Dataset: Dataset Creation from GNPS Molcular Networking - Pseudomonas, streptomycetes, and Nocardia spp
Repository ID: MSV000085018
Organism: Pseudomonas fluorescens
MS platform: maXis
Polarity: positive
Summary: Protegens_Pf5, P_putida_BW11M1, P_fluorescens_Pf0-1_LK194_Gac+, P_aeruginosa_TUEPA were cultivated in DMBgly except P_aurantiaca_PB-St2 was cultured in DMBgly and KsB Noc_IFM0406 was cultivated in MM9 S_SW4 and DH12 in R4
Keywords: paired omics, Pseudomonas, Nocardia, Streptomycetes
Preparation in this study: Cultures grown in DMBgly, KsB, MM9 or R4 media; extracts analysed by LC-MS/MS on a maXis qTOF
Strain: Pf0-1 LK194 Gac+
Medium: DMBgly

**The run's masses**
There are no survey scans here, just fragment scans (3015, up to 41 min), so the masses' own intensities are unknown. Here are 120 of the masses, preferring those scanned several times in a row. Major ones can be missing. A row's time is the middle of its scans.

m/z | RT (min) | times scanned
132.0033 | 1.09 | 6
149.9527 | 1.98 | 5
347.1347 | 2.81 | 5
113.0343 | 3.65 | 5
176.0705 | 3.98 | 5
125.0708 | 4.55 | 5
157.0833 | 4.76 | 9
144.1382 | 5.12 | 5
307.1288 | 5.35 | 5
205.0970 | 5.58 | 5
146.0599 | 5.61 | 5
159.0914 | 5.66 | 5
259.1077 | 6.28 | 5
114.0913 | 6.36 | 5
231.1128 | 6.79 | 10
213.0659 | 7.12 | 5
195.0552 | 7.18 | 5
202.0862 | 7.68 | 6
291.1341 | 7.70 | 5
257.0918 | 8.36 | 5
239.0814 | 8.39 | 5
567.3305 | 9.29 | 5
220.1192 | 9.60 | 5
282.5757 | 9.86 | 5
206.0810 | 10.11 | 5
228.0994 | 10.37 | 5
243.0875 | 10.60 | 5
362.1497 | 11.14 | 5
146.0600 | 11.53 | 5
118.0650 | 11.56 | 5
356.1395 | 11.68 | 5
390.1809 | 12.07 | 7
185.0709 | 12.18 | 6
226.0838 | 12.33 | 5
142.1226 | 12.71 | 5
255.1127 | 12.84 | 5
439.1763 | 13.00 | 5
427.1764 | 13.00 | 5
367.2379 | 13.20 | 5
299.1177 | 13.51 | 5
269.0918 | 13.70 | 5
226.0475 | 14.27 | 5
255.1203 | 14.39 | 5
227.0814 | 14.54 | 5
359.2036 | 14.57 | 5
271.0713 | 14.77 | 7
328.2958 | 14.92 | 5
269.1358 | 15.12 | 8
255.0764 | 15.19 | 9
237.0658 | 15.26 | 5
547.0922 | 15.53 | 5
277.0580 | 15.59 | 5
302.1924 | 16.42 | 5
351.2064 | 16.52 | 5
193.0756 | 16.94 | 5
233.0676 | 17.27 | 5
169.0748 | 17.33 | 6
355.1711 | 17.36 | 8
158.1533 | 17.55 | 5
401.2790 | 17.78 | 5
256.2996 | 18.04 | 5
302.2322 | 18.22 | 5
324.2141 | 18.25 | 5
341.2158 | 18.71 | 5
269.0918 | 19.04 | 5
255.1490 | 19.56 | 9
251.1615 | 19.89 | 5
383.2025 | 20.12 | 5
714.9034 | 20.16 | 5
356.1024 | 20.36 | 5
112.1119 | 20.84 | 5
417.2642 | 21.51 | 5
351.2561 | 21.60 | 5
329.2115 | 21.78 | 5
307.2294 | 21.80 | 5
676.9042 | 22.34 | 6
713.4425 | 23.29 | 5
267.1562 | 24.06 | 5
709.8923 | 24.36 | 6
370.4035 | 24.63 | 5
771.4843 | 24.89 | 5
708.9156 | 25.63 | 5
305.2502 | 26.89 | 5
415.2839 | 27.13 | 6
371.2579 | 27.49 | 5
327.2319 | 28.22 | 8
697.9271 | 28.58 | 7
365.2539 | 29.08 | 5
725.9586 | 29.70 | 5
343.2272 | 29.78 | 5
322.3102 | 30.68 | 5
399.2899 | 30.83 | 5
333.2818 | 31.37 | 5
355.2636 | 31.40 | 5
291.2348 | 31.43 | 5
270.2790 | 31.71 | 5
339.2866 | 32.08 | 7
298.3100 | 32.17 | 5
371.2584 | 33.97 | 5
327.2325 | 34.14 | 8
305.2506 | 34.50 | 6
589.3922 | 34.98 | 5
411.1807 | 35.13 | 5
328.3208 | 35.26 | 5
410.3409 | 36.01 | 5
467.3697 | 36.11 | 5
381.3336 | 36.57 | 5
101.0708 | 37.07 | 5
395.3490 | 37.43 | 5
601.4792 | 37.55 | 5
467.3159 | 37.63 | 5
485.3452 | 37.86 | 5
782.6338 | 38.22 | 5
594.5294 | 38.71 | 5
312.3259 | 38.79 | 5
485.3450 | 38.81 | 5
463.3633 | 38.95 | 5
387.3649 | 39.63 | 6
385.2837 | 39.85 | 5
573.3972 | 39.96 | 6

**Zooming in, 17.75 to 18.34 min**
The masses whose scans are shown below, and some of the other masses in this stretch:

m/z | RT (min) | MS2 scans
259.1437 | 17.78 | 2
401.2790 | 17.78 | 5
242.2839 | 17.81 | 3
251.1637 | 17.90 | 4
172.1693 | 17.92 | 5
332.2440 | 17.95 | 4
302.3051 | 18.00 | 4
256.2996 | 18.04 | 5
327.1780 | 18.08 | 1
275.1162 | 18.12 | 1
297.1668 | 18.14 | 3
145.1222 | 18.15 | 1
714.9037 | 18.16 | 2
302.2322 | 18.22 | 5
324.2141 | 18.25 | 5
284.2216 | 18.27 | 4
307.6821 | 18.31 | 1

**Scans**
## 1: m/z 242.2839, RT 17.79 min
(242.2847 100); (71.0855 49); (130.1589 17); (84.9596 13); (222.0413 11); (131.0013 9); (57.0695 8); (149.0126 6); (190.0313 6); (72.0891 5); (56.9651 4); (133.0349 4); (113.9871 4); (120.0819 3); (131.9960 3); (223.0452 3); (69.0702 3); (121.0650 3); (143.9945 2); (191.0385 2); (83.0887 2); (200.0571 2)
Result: The ion is C16H36N+. Class: Organonitrogen compounds.
Fragment ions: 57.0695 = C4H9+; 69.0702 = C5H9+; 71.0855 = C5H11+; 130.1589 = C8H20N+; 242.2847 = C16H36N+ (precursor)

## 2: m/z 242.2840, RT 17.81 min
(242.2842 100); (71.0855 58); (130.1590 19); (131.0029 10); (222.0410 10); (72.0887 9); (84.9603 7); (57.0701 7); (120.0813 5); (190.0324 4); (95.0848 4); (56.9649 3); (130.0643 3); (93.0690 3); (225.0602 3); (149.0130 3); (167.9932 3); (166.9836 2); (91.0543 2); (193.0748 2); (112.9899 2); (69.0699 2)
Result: The ion is C16H36N+. Class: Organonitrogen compounds.
Fragment ions: 57.0701 = C4H9+; 71.0855 = C5H11+; 130.1590 = C8H20N+; 242.2842 = C16H36N+ (precursor)

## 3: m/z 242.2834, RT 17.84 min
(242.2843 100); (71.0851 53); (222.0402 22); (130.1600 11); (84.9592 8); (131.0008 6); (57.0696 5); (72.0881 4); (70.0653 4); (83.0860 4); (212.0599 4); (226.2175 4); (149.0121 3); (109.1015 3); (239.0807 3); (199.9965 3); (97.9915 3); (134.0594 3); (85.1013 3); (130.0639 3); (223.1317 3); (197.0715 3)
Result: The ion is C16H36N+. Class: Organonitrogen compounds.
Fragment ions: 57.0696 = C4H9+; 71.0851 = C5H11+; 83.0860 = C6H11+; 85.1013 = C6H13+; 130.1600 = C8H20N+; 242.2843 = C16H36N+ (precursor)

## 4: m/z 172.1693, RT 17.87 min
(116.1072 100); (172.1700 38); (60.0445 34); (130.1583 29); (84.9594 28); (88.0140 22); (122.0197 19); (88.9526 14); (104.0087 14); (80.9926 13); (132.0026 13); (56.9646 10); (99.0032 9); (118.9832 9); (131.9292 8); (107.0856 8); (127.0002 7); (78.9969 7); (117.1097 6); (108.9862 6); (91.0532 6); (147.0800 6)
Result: C10H22NO+; most likely C10H21NO as [M+H]+. No structure assigned.
Chance of each structure for C10H21NO [M+H]+: N,N-Dibutylacetamide, CCCCN(CCCC)C(C)=O: 0.32; not listed: 0.68
Fragment ions: 60.0445 = C2H6NO+; 116.1072 = C6H14NO+ (C4H8 lost); 130.1583 = C8H20N+ (C2H2O lost); 172.1700 = C10H22NO+ (precursor)

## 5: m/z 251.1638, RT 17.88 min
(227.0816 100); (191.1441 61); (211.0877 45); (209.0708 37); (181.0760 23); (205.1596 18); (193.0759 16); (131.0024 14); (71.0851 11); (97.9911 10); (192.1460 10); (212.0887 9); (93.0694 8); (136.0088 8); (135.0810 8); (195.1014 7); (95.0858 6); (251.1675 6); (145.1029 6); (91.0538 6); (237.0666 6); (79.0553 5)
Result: C15H23O3+; most likely C15H22O3 as [M+H]+. No structure assigned. Much of the strong signal is not assigned to this ion.

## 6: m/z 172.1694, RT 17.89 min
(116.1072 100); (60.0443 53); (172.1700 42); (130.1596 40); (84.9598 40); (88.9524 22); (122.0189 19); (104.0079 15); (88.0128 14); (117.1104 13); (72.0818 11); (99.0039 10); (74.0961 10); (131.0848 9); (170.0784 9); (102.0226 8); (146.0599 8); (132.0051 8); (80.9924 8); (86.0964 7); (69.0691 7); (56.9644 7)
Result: C10H22NO+; most likely C10H21NO as [M+H]+. No structure assigned. A better scan would help confirm this.
Chance of each structure for C10H21NO [M+H]+: N,N-Dibutylacetamide, CCCCN(CCCC)C(C)=O: 0.29; not listed: 0.71
Fragment ions: 60.0443 = C2H6NO+; 69.0691 = C5H9+; 72.0818 = C4H10N+; 74.0961 = C4H12N+ (C6H10O lost); 86.0964 = C5H12N+ (C5H10O lost); 116.1072 = C6H14NO+ (C4H8 lost); 130.1596 = C8H20N+ (C2H2O lost); 172.1700 = C10H22NO+ (precursor)

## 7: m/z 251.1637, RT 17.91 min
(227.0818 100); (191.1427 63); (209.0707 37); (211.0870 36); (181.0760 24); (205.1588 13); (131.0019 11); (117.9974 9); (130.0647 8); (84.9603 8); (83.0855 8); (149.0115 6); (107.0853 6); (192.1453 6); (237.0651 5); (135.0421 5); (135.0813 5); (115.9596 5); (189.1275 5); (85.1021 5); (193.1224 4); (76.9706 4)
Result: C15H23O3+; most likely C15H22O3 as [M+H]+. No structure assigned. Much of the strong signal is not assigned to this ion.

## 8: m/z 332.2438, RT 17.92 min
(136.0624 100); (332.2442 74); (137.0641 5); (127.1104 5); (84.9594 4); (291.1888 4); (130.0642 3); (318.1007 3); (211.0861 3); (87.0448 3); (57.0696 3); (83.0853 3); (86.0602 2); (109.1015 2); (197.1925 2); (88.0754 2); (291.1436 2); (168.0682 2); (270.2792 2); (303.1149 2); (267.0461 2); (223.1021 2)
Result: Ion formula probably C18H30N5O+.
Fragment ions: 136.0624 = C5H6N5+; 332.2442 = C18H30N5O+ (precursor)

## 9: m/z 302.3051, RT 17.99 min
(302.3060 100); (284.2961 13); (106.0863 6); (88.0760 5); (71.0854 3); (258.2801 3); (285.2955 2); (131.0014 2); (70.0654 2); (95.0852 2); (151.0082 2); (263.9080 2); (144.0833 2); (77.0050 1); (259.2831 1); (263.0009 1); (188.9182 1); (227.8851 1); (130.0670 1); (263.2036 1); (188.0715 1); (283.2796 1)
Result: The ion is C18H40NO2+.
Fragment ions: 70.0654 = C4H8N+; 71.0854 = C5H11+; 88.0760 = C4H10NO+; 95.0852 = C7H11+; 106.0863 = C4H12NO2+; 258.2801 = C16H36NO+ (C2H4O lost); 284.2961 = C18H38NO+ (H2O lost); 302.3060 = C18H40NO2+ (precursor)

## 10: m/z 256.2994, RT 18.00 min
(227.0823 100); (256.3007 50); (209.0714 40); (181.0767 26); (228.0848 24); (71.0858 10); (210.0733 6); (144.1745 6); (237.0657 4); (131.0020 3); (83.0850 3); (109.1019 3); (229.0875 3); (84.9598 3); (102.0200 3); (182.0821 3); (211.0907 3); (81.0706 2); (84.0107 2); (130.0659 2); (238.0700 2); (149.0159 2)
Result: Ion formula probably C17H38N+. Much of the strong signal is not assigned to this ion.

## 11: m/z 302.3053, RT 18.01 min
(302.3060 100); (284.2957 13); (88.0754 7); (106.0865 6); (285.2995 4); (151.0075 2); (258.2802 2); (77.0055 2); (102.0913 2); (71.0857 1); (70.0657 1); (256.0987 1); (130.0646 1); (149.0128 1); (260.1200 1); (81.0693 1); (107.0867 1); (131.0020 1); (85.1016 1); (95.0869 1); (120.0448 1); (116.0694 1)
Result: The ion is C18H40NO2+.
Fragment ions: 70.0657 = C4H8N+; 71.0857 = C5H11+; 81.0693 = C6H9+; 85.1016 = C6H13+; 88.0754 = C4H10NO+; 102.0913 = C5H12NO+; 106.0865 = C4H12NO2+; 107.0867 = C8H11+; 258.2802 = C16H36NO+ (C2H4O lost); 284.2957 = C18H38NO+ (H2O lost); 302.3060 = C18H40NO2+ (precursor)

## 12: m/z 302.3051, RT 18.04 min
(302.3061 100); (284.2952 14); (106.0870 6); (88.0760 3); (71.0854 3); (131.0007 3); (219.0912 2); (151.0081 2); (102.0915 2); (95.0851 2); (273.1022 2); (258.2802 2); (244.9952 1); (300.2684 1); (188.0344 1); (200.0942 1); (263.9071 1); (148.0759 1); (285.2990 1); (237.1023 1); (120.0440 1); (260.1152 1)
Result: The ion is C18H40NO2+.
Chance of each structure: 2,2'-(Tetradecylimino)diethanol, CCCCCCCCCCCCCCN(CCO)CCO as [M+H]+: 0.21; stearic acid, CCCCCCCCCCCCCCCCCC(=O)O as [M+NH4]+: 0.07; not listed: 0.72
Fragment ions: 71.0854 = C5H11+; 88.0760 = C4H10NO+; 95.0851 = C7H11+; 102.0915 = C5H12NO+; 106.0870 = C4H12NO2+; 258.2802 = C16H36NO+ (C2H4O lost); 284.2952 = C18H38NO+ (H2O lost); 302.3061 = C18H40NO2+ (precursor)

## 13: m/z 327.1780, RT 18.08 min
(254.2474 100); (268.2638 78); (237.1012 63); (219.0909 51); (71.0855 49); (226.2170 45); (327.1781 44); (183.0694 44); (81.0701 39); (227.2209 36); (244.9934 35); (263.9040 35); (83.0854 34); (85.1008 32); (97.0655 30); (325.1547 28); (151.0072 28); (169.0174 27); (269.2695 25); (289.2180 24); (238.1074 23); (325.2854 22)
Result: By mass alone: 97.0655 C6H9O+, 85.1008 C6H13+, 83.0854 C6H11+, 81.0701 C6H9+, 71.0855 C5H11+.

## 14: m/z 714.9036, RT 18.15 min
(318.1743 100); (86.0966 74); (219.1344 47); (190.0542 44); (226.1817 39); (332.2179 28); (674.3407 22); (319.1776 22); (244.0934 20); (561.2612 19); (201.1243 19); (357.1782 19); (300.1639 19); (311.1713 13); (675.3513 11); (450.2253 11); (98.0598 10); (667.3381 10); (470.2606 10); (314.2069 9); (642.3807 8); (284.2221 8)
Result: By mass alone: 86.0966 C5H12N+.

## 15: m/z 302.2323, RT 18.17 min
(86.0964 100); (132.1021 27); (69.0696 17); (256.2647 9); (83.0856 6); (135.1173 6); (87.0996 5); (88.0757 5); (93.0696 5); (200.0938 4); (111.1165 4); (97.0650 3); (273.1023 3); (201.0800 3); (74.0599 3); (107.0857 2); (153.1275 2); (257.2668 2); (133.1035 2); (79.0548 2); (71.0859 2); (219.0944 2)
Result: C16H32NO4+; most likely C16H31NO4 as [M+H]+. No structure assigned. Class: Carboxylic acids and derivatives.
Fragment ions: 69.0696 = C5H9+; 83.0856 = C6H11+; 86.0964 = C5H12N+; 88.0757 = C4H10NO+; 93.0696 = C7H9+; 132.1021 = C6H14NO2+; 135.1173 = C10H15+

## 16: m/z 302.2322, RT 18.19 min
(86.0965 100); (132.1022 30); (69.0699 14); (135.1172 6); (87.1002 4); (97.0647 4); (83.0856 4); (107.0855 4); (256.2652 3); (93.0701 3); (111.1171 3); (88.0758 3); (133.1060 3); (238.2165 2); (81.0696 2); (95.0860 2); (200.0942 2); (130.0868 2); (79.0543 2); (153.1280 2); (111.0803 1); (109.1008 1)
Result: C16H32NO4+; most likely C16H31NO4 as [M+H]+. No structure assigned. Class: Carboxylic acids and derivatives.
Fragment ions: 69.0699 = C5H9+; 86.0965 = C5H12N+; 132.1022 = C6H14NO2+; 135.1172 = C10H15+

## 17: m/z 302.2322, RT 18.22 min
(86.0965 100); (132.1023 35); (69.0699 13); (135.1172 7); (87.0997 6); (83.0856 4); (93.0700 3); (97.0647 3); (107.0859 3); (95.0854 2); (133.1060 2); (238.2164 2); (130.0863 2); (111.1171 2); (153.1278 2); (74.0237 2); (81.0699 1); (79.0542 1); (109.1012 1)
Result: C16H32NO4+; most likely C16H31NO4 as [M+H]+. No structure assigned. Class: Carboxylic acids and derivatives.
Fragment ions: 69.0699 = C5H9+; 86.0965 = C5H12N+; 132.1023 = C6H14NO2+; 135.1172 = C10H15+

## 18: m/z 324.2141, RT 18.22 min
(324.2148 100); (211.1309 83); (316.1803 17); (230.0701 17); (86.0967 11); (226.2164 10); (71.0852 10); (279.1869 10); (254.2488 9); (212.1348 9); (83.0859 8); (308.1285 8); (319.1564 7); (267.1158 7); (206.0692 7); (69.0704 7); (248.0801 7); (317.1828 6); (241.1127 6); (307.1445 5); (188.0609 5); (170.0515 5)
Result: Elutes with scan 15, and the two masses fit one molecule, C16H31NO4, as [M+H]+ there and [M+Na]+ here. The ion is then C16H31NNaO4+.
Fragment ions: 69.0704 = C5H9+; 71.0852 = C5H11+; 83.0859 = C6H11+; 86.0967 = C5H12N+; 211.1309 = C10H20NaO3+; 226.2164 = C14H28NO+ (C2H3NaO3 lost); 324.2148 = C16H31NNaO4+ (precursor)

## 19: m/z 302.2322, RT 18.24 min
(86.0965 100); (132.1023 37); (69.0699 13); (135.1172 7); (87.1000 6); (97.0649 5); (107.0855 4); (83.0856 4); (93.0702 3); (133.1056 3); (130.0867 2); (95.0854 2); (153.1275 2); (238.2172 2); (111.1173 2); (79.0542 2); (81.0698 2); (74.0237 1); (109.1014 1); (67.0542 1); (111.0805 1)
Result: C16H32NO4+; most likely C16H31NO4 as [M+H]+. No structure assigned. Class: Carboxylic acids and derivatives.
Fragment ions: 69.0699 = C5H9+; 83.0856 = C6H11+; 86.0965 = C5H12N+; 97.0649 = C6H9O+; 107.0855 = C8H11+; 132.1023 = C6H14NO2+; 135.1172 = C10H15+

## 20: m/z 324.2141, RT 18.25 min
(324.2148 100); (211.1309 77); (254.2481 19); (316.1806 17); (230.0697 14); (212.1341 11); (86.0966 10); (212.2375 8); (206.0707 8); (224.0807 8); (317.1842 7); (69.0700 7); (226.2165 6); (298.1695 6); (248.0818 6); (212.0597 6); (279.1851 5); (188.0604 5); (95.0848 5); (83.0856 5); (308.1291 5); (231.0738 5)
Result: Elutes with scan 15, and the two masses fit one molecule, C16H31NO4, as [M+H]+ there and [M+Na]+ here. So this ion is probably C16H31NNaO4+.
Fragment ions: 69.0700 = C5H9+; 83.0856 = C6H11+; 86.0966 = C5H12N+; 95.0848 = C7H11+; 211.1309 = C10H20NaO3+; 212.2375 = C14H30N+; 226.2165 = C14H28NO+ (C2H3NaO3 lost); 324.2148 = C16H31NNaO4+ (precursor)

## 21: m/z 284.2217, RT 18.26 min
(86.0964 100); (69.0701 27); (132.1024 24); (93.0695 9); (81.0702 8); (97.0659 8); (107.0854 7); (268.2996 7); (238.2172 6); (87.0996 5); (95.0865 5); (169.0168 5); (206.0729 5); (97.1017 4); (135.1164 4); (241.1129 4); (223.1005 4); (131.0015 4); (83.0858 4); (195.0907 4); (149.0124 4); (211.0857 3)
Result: Appears at about the same time as scan 15, and together they fit one molecule, C16H31NO4, as [M+H]+ there and [M+H-H2O]+ here. That would make the ion C16H30NO3+.
Fragment ions: 69.0701 = C5H9+; 81.0702 = C6H9+; 86.0964 = C5H12N+; 93.0695 = C7H9+; 95.0865 = C7H11+; 97.0659 = C6H9O+; 97.1017 = C7H13+; 107.0854 = C8H11+; 132.1024 = C6H14NO2+; 135.1164 = C10H15+; 238.2172 = C15H28NO+ (CH2O2 lost)

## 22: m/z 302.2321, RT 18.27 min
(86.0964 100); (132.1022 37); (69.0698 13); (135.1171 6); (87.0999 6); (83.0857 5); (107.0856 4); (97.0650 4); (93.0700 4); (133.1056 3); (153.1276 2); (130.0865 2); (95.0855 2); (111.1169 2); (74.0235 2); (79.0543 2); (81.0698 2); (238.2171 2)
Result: C16H32NO4+; most likely C16H31NO4 as [M+H]+. No structure assigned. Class: Carboxylic acids and derivatives.
Fragment ions: 69.0698 = C5H9+; 83.0857 = C6H11+; 86.0964 = C5H12N+; 107.0856 = C8H11+; 132.1022 = C6H14NO2+; 135.1171 = C10H15+

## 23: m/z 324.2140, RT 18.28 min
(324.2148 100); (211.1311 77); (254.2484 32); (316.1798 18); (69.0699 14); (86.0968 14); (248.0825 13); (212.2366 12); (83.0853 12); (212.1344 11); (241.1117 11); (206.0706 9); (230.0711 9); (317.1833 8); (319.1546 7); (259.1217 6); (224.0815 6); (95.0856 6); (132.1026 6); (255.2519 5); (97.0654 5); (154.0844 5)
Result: Comes out with scan 15, and together they fit one molecule, C16H31NO4, as [M+H]+ there and [M+Na]+ here. The ion is then C16H31NNaO4+.

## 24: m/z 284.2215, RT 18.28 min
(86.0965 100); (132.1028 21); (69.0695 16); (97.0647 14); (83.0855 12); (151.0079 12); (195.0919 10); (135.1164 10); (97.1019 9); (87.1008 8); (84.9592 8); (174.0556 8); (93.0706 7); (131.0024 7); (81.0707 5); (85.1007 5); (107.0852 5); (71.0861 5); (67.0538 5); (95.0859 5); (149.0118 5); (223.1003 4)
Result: Appears at about the same time as scan 15, and the two masses fit one molecule, C16H31NO4, as [M+H]+ there and [M+H-H2O]+ here. So this ion is probably C16H30NO3+.
Fragment ions: 67.0538 = C5H7+; 69.0695 = C5H9+; 71.0861 = C5H11+; 81.0707 = C6H9+; 83.0855 = C6H11+; 85.1007 = C6H13+; 86.0965 = C5H12N+; 93.0706 = C7H9+; 95.0859 = C7H11+; 97.0647 = C6H9O+; 97.1019 = C7H13+; 107.0852 = C8H11+; 132.1028 = C6H14NO2+; 135.1164 = C10H15+

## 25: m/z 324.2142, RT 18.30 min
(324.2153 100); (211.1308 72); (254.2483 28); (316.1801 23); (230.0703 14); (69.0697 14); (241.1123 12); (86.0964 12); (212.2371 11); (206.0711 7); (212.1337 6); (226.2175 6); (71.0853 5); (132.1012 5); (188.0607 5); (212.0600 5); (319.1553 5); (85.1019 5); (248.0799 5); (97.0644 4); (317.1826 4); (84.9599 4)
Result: Appears at about the same time as scan 15, and together they fit one molecule, C16H31NO4, as [M+H]+ there and [M+Na]+ here. That would make the ion C16H31NNaO4+.
Fragment ions: 69.0697 = C5H9+; 71.0853 = C5H11+; 85.1019 = C6H13+; 86.0964 = C5H12N+; 97.0644 = C6H9O+; 132.1012 = C6H14NO2+; 211.1308 = C10H20NaO3+; 212.2371 = C14H30N+; 226.2175 = C14H28NO+ (C2H3NaO3 lost); 324.2153 = C16H31NNaO4+ (precursor)

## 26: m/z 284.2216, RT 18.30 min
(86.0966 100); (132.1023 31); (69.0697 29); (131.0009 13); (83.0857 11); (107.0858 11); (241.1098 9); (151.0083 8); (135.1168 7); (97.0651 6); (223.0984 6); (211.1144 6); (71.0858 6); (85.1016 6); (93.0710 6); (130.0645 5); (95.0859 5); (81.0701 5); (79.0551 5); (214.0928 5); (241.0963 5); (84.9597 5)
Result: Appears at about the same time as scan 15, and together they fit one molecule, C16H31NO4, as [M+H]+ there and [M+H-H2O]+ here. The ion is then C16H30NO3+.
Fragment ions: 69.0697 = C5H9+; 71.0858 = C5H11+; 79.0551 = C6H7+; 81.0701 = C6H9+; 83.0857 = C6H11+; 85.1016 = C6H13+; 86.0966 = C5H12N+; 93.0710 = C7H9+; 95.0859 = C7H11+; 97.0651 = C6H9O+; 107.0858 = C8H11+; 130.0645 = C9H8N+; 132.1023 = C6H14NO2+; 135.1168 = C10H15+

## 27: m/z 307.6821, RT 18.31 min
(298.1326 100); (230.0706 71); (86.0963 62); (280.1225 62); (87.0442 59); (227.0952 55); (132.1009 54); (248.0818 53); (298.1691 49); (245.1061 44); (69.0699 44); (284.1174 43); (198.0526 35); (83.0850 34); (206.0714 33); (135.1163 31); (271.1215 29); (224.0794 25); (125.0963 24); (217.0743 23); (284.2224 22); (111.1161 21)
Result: By mass alone: 87.0442 C4H7O2+, 86.0963 C5H12N+, 83.0850 C6H11+, 69.0699 C5H9+.

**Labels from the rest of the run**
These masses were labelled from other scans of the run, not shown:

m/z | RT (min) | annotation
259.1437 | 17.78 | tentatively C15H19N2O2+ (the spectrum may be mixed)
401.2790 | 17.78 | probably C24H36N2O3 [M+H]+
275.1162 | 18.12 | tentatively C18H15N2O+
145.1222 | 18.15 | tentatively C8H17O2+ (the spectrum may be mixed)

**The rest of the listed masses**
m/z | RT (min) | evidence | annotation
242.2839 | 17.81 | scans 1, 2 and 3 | C16H36N+
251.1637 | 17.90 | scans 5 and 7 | probably C15H22O3 [M+H]+ (the spectrum may be mixed)
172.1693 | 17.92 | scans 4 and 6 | probably C10H21NO [M+H]+
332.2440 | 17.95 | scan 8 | tentatively C18H30N5O+
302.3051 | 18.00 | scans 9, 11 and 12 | C18H40NO2+
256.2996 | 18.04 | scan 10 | tentatively C17H38N+ (the spectrum may be mixed)
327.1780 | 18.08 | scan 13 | unassigned
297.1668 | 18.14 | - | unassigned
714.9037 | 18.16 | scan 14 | unassigned
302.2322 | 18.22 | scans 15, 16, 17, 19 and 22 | probably C16H31NO4 [M+H]+
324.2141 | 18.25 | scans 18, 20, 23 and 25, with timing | probably [M+Na]+ of the molecule that gives 302.2322 (C16H31NO4)
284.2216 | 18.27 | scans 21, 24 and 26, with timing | probably [M+H-H2O]+ of the molecule that gives 302.2322 (C16H31NO4)
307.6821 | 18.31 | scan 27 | unassigned

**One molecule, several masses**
- At 18.22 min, 3 masses probably come from one molecule, C16H31NO4: 302.2322 [M+H]+, 324.2141 [M+Na]+ and 284.2216 [M+H-H2O]+.